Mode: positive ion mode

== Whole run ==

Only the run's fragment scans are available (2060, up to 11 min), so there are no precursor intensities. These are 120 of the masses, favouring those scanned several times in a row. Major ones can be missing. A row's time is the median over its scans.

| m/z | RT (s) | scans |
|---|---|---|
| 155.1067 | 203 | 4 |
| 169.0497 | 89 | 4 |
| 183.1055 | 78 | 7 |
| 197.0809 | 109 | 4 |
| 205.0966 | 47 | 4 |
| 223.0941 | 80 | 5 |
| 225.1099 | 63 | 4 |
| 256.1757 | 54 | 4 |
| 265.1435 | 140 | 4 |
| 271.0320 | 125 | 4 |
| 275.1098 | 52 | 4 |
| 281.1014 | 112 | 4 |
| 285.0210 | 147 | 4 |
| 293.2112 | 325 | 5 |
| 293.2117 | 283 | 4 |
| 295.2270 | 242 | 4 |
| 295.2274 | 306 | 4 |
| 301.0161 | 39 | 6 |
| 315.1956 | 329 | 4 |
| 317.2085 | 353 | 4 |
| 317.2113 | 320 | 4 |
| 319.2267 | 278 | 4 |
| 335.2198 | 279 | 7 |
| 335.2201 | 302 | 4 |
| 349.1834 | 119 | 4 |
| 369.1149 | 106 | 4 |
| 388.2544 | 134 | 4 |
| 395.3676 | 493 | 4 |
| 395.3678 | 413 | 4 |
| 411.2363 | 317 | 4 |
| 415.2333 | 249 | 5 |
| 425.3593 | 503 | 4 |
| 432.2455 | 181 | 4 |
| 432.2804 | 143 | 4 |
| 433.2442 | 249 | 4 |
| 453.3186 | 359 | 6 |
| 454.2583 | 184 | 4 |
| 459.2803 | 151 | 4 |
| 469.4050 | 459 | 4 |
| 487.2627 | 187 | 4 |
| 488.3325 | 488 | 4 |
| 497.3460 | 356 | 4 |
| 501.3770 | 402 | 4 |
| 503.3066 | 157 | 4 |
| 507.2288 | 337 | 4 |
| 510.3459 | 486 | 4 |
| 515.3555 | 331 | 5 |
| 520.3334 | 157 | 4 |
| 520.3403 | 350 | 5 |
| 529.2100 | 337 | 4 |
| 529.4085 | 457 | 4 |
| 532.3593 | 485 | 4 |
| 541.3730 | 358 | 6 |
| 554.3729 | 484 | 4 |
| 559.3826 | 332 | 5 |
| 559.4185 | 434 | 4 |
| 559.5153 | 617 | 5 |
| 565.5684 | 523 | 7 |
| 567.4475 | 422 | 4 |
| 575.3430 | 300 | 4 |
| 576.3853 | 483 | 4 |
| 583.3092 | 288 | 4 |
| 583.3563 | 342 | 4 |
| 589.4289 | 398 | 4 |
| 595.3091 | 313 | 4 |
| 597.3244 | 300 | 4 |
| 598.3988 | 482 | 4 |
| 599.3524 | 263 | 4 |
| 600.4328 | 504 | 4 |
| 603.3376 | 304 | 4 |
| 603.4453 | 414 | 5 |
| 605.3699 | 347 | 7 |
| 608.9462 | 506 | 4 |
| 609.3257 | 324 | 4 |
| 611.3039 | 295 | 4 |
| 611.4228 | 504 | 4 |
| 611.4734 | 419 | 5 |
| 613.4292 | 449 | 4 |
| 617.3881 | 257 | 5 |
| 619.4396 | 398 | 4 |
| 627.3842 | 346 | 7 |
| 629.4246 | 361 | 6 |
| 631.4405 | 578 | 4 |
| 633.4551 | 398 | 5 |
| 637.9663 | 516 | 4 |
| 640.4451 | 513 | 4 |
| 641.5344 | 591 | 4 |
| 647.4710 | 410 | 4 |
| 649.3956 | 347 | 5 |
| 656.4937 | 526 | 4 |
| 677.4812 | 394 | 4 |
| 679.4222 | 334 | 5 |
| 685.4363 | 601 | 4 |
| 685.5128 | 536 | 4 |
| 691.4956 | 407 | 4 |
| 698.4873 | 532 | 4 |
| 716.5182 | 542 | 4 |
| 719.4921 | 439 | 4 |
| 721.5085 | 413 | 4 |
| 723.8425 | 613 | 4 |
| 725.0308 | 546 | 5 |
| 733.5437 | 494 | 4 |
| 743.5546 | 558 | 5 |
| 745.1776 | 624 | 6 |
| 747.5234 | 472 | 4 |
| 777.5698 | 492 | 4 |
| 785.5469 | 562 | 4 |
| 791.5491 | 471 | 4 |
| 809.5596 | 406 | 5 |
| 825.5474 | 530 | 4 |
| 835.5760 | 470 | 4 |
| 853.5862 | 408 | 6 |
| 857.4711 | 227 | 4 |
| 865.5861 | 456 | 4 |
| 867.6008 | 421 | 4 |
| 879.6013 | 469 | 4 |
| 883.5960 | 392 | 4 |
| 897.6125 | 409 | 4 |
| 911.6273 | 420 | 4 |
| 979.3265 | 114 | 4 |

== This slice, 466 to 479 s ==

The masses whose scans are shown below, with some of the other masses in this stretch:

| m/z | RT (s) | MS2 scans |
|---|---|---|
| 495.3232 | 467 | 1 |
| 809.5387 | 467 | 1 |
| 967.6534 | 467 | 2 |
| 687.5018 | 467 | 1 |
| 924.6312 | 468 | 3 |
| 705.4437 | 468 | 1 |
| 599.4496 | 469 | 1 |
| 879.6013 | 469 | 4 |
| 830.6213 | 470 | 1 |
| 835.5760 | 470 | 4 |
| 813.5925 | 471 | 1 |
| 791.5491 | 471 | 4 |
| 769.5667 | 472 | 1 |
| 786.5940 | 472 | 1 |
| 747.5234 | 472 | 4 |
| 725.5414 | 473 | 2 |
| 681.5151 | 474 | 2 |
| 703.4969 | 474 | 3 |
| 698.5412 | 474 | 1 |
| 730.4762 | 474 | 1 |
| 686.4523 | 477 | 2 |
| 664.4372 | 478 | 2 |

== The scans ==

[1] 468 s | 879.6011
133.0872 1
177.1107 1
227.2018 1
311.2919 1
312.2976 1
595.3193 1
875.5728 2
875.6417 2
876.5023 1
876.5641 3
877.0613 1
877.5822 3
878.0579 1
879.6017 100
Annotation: Ion formula probably C44H88NaO15+. Another ion of the same compound would help confirm this.

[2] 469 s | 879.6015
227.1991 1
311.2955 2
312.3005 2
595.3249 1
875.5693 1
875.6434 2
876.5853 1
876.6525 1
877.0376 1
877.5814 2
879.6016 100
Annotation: Ion formula probably C44H88NaO15+. Another ion of the same compound would help confirm this.

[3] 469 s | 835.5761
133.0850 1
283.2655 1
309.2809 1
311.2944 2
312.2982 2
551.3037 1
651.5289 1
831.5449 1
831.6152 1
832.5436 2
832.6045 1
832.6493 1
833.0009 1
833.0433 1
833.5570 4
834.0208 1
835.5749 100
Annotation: The ion is C42H84NaO14+. Another ion of the same compound would help confirm this.

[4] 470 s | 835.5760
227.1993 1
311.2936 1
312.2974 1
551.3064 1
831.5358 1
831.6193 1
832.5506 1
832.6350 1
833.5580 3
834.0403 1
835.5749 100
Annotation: Ion formula probably C42H84NaO14+. Another ion of the same compound would help confirm this.

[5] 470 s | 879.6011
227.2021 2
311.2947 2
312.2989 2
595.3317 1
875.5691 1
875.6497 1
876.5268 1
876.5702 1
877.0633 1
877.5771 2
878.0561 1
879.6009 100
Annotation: Ion formula probably C44H88NaO15+. Another ion of the same compound would help confirm this.

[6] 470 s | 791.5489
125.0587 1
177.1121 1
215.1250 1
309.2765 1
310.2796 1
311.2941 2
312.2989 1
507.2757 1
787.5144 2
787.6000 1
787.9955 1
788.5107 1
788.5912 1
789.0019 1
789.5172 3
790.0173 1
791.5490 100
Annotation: Ion formula probably C40H80NaO13+. Another ion of the same compound would help confirm this.

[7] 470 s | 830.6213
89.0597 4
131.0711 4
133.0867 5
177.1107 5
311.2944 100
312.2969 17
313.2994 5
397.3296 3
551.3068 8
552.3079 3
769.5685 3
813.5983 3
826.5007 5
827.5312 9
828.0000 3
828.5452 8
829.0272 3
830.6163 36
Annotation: Tentatively CCCCCCCCCCCCCCCCCC(=O)OCCOCCOCCOCCOCCOCCOCCOCCOCCOCCOCCOCCO or a related isomer (C42H84O14, [M+NH4]+). This scan alone may not settle the call. Confidence 0.62.
Fragment ions: 830.6163 = precursor | 311.2944 = C20H39O2+ | 133.0867 = C6H13O3+ | 89.0597 = C4H9O2+

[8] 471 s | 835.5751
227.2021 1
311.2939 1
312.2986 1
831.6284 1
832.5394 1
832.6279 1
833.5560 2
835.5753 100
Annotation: Comes out with scan 7, and together they fit one molecule, C42H84O14, as [M+NH4]+ there and [M+Na]+ here. So this ion is probably C42H84NaO14+.

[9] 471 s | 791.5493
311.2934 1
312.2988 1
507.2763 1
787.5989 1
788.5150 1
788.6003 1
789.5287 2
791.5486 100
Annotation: The ion is C40H80NaO13+. Another ion of the same compound would help confirm this.

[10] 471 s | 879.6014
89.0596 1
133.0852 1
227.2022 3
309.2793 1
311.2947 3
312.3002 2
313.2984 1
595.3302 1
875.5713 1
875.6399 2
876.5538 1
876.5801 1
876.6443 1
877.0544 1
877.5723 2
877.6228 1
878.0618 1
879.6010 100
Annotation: Ion formula probably C44H88NaO15+. Another ion of the same compound would help confirm this.

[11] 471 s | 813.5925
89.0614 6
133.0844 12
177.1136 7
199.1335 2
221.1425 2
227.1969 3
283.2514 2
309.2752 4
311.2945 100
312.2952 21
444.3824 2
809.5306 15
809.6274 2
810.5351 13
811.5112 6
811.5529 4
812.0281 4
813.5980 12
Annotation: Elutes with scan 7, and the two masses fit one molecule, C42H84O14, as [M+NH4]+ there and [M+H]+ here. Tentatively CCCCCCCCCCCCCCCCCC(=O)OCCOCCOCCOCCOCCOCCOCCOCCOCCOCCOCCOCCO or a related isomer (C42H84O14, [M+H]+). This scan alone may not settle the call. Confidence 0.54.
Fragment ions: 813.5980 = precursor | 311.2945 = C20H39O2+

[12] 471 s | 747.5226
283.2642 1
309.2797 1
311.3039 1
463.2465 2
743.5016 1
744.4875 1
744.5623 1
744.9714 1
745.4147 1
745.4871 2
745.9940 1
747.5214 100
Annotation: Ion formula probably C38H76NaO12+. This scan alone may not settle the call.

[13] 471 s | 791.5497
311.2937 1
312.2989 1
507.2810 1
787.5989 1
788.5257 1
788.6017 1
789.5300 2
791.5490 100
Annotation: Ion formula probably C41H80N2O10P+. This scan alone may not settle the call.

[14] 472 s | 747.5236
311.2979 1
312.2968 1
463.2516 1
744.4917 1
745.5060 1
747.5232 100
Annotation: Ion formula probably C38H76NaO12+. This scan alone may not settle the call.

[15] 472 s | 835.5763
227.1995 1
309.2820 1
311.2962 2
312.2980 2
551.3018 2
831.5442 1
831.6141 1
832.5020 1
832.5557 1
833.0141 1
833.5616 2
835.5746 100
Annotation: Appears at about the same time as scan 7, and the two masses fit one molecule, C42H84O14, as [M+NH4]+ there and [M+Na]+ here. So this ion is probably C42H84NaO14+.

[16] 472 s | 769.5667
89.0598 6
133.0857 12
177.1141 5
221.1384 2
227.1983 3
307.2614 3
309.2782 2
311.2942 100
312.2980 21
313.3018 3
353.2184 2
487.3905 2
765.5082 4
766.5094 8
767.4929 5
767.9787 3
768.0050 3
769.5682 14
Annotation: Likely formula C40H80O13 ([M+H]+, ion C40H81O13+). This scan alone may not settle the call. Confidence 0.73.
Chance of each structure for C40H80O13 [M+H]+: CCCCCCCCCCCCCCCCCC(=O)OCCOCCOCCOCCOCCOCCOCCOCCOCCOCCOCCO 0.35 | not listed 0.65
Fragment ions: 769.5682 = precursor | 311.2942 = C20H39O2+ | 133.0857 = C6H13O3+ | 89.0598 = C4H9O2+

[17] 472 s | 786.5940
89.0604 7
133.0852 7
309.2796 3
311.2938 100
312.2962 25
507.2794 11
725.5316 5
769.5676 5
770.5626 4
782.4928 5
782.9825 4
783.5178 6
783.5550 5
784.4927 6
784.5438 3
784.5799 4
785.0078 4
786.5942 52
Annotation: Comes out with scan 16, and together they fit one molecule, C40H80O13, as [M+H]+ there and [M+NH4]+ here. The ion is then C40H84NO13+.
Fragment ions: 786.5942 = precursor | 770.5626 = C39H80NO13+ loss of CH4 | 769.5676 = C40H81O13+ loss of NH3 | 311.2938 = C20H39O2+ | 133.0852 = C6H13O3+ | 89.0604 = C4H9O2+

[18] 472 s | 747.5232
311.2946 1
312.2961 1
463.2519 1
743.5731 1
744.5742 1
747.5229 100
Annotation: Tentatively CCCCCCCCCCCCCCCCCC(=O)OCCOCCOCCOCCOCCOCCOCCOCCOCCOCCO or a related isomer (C38H76O12, [M+Na]+).

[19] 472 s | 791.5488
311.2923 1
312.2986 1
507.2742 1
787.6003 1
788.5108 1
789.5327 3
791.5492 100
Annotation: Elutes with scan 16, and together they fit one molecule, C40H80O13, as [M+H]+ there and [M+Na]+ here. So this ion is probably C40H80NaO13+.

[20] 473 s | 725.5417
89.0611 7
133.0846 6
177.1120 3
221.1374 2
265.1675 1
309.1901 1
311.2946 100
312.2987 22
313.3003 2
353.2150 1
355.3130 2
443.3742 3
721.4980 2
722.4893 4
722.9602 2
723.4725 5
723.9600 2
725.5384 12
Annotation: Appears at about the same time as scan 18, and the two masses fit one molecule, C38H76O12, as [M+Na]+ there and [M+H]+ here. So this ion is probably C38H77O12+.
Fragment ions: 725.5384 = precursor | 311.2946 = C20H39O2+

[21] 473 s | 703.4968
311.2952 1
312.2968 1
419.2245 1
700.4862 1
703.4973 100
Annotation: Ion formula probably C36H72NaO11+. Confidence 0.71.
Chance of each structure for C36H72O11 [M+Na]+: CCCCCCCCCCCCCCCCCC(=O)OCCOCCOCCOCCOCCOCCOCCOCCOCCO 0.44 | not listed 0.56
Fragment ions: 703.4973 = precursor | 419.2245 = C18H36NaO9+ | 311.2952 = C20H39O2+

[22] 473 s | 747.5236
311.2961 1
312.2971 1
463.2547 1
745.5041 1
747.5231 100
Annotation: Ion formula probably C38H76NaO12+. This scan alone may not settle the call.

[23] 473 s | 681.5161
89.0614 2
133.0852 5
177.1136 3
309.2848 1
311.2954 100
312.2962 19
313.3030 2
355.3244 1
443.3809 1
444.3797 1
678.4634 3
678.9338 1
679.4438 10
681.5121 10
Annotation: Ion formula probably C36H73O11+. This scan alone may not settle the call.

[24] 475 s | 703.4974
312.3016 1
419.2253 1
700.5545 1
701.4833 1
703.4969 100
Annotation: [M+Na]+ of C36H72O11; probably CCCCCCCCCCCCCCCCCC(=O)OCCOCCOCCOCCOCCOCCOCCOCCOCCO or a near isomer. Confidence 0.70.
Fragment ions: 703.4969 = precursor | 419.2253 = C18H36NaO9+

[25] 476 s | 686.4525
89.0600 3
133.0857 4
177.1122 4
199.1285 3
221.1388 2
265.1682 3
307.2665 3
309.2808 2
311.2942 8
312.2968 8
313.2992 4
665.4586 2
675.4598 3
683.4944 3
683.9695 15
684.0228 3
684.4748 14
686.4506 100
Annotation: By mass alone: 133.0857 C6H13O3+, 89.0600 C4H9O2+. Commonly read as 133.0857 (polyethylene glycol unit), 89.0600 (polyethylene glycol unit), though other structures fit.

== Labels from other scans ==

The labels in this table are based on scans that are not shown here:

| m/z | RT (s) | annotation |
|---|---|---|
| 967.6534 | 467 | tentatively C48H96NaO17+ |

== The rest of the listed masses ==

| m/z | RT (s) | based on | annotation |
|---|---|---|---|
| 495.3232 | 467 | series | probably a PEG-type polymer or detergent, one of a series with steps of C2H4O |
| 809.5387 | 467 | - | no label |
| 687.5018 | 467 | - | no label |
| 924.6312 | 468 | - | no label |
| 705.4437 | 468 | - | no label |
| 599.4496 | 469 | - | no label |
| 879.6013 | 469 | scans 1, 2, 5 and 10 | tentatively C44H88NaO15+ |
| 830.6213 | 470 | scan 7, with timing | probably [M+NH4]+ of the molecule that gives 813.5925 (C42H84O14), usually a lab contaminant |
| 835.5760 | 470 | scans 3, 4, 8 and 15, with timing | probably [M+Na]+ of the molecule that gives 813.5925 (C42H84O14), usually a lab contaminant |
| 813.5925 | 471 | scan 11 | tentatively CCCCCCCCCCCCCCCCCC(=O)OCCOCCOCCOCCOCCOCCOCCOCCOCCOCCOCCOCCO or an isomer, C42H84O14 [M+H]+, usually a lab contaminant |
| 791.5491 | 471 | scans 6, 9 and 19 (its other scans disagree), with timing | probably [M+Na]+ of the molecule that gives 769.5667 (C40H80O13) |
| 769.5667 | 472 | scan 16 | probably C40H80O13 [M+H]+ |
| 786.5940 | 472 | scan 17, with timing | probably [M+NH4]+ of the molecule that gives 769.5667 (C40H80O13) |
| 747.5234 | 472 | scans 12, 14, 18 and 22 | tentatively CCCCCCCCCCCCCCCCCC(=O)OCCOCCOCCOCCOCCOCCOCCOCCOCCOCCO or an isomer, C38H76O12 [M+Na]+, usually a lab contaminant |
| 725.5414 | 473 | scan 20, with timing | probably [M+H]+ of the molecule that gives 747.5234 (C38H76O12), usually a lab contaminant |
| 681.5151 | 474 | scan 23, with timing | probably [M+H]+ of the molecule that gives 703.4969 (C36H72O11), usually a lab contaminant |
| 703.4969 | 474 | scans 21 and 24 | likely CCCCCCCCCCCCCCCCCC(=O)OCCOCCOCCOCCOCCOCCOCCOCCOCCO or an isomer, C36H72O11 [M+Na]+, usually a lab contaminant |
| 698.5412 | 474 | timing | probably [M+NH4]+ of the molecule that gives 703.4969 (C36H72O11), usually a lab contaminant |
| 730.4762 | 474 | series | probably a PEG-type polymer or detergent, one of a series with steps of C2H4O |
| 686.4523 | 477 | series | probably a PEG-type polymer or detergent, one of a series with steps of C2H4O |
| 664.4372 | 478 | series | probably a PEG-type polymer or detergent, one of a series with steps of C2H4O |

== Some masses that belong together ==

- At 471 s, 3 masses probably come from one molecule, tentatively CCCCCCCCCCCCCCCCCC(=O)OCCOCCOCCOCCOCCOCCOCCOCCOCCOCCOCCOCCO or an isomer (C42H84O14), usually a lab contaminant: 813.5925 [M+H]+, 835.5760 [M+Na]+ and 830.6213 [M+NH4]+.
- At 472 s, 3 masses probably come from one molecule, C40H80O13: 769.5667 [M+H]+, 791.5491 [M+Na]+ and 786.5940 [M+NH4]+.
- At 472 s, 2 masses probably come from one molecule, tentatively CCCCCCCCCCCCCCCCCC(=O)OCCOCCOCCOCCOCCOCCOCCOCCOCCOCCO or an isomer (C38H76O12), usually a lab contaminant: 747.5234 [M+Na]+ and 725.5414 [M+H]+.
- At 474 s, 3 masses probably come from one molecule, likely CCCCCCCCCCCCCCCCCC(=O)OCCOCCOCCOCCOCCOCCOCCOCCOCCO or an isomer (C36H72O11), usually a lab contaminant: 703.4969 [M+Na]+, 681.5151 [M+H]+ and 698.5412 [M+NH4]+.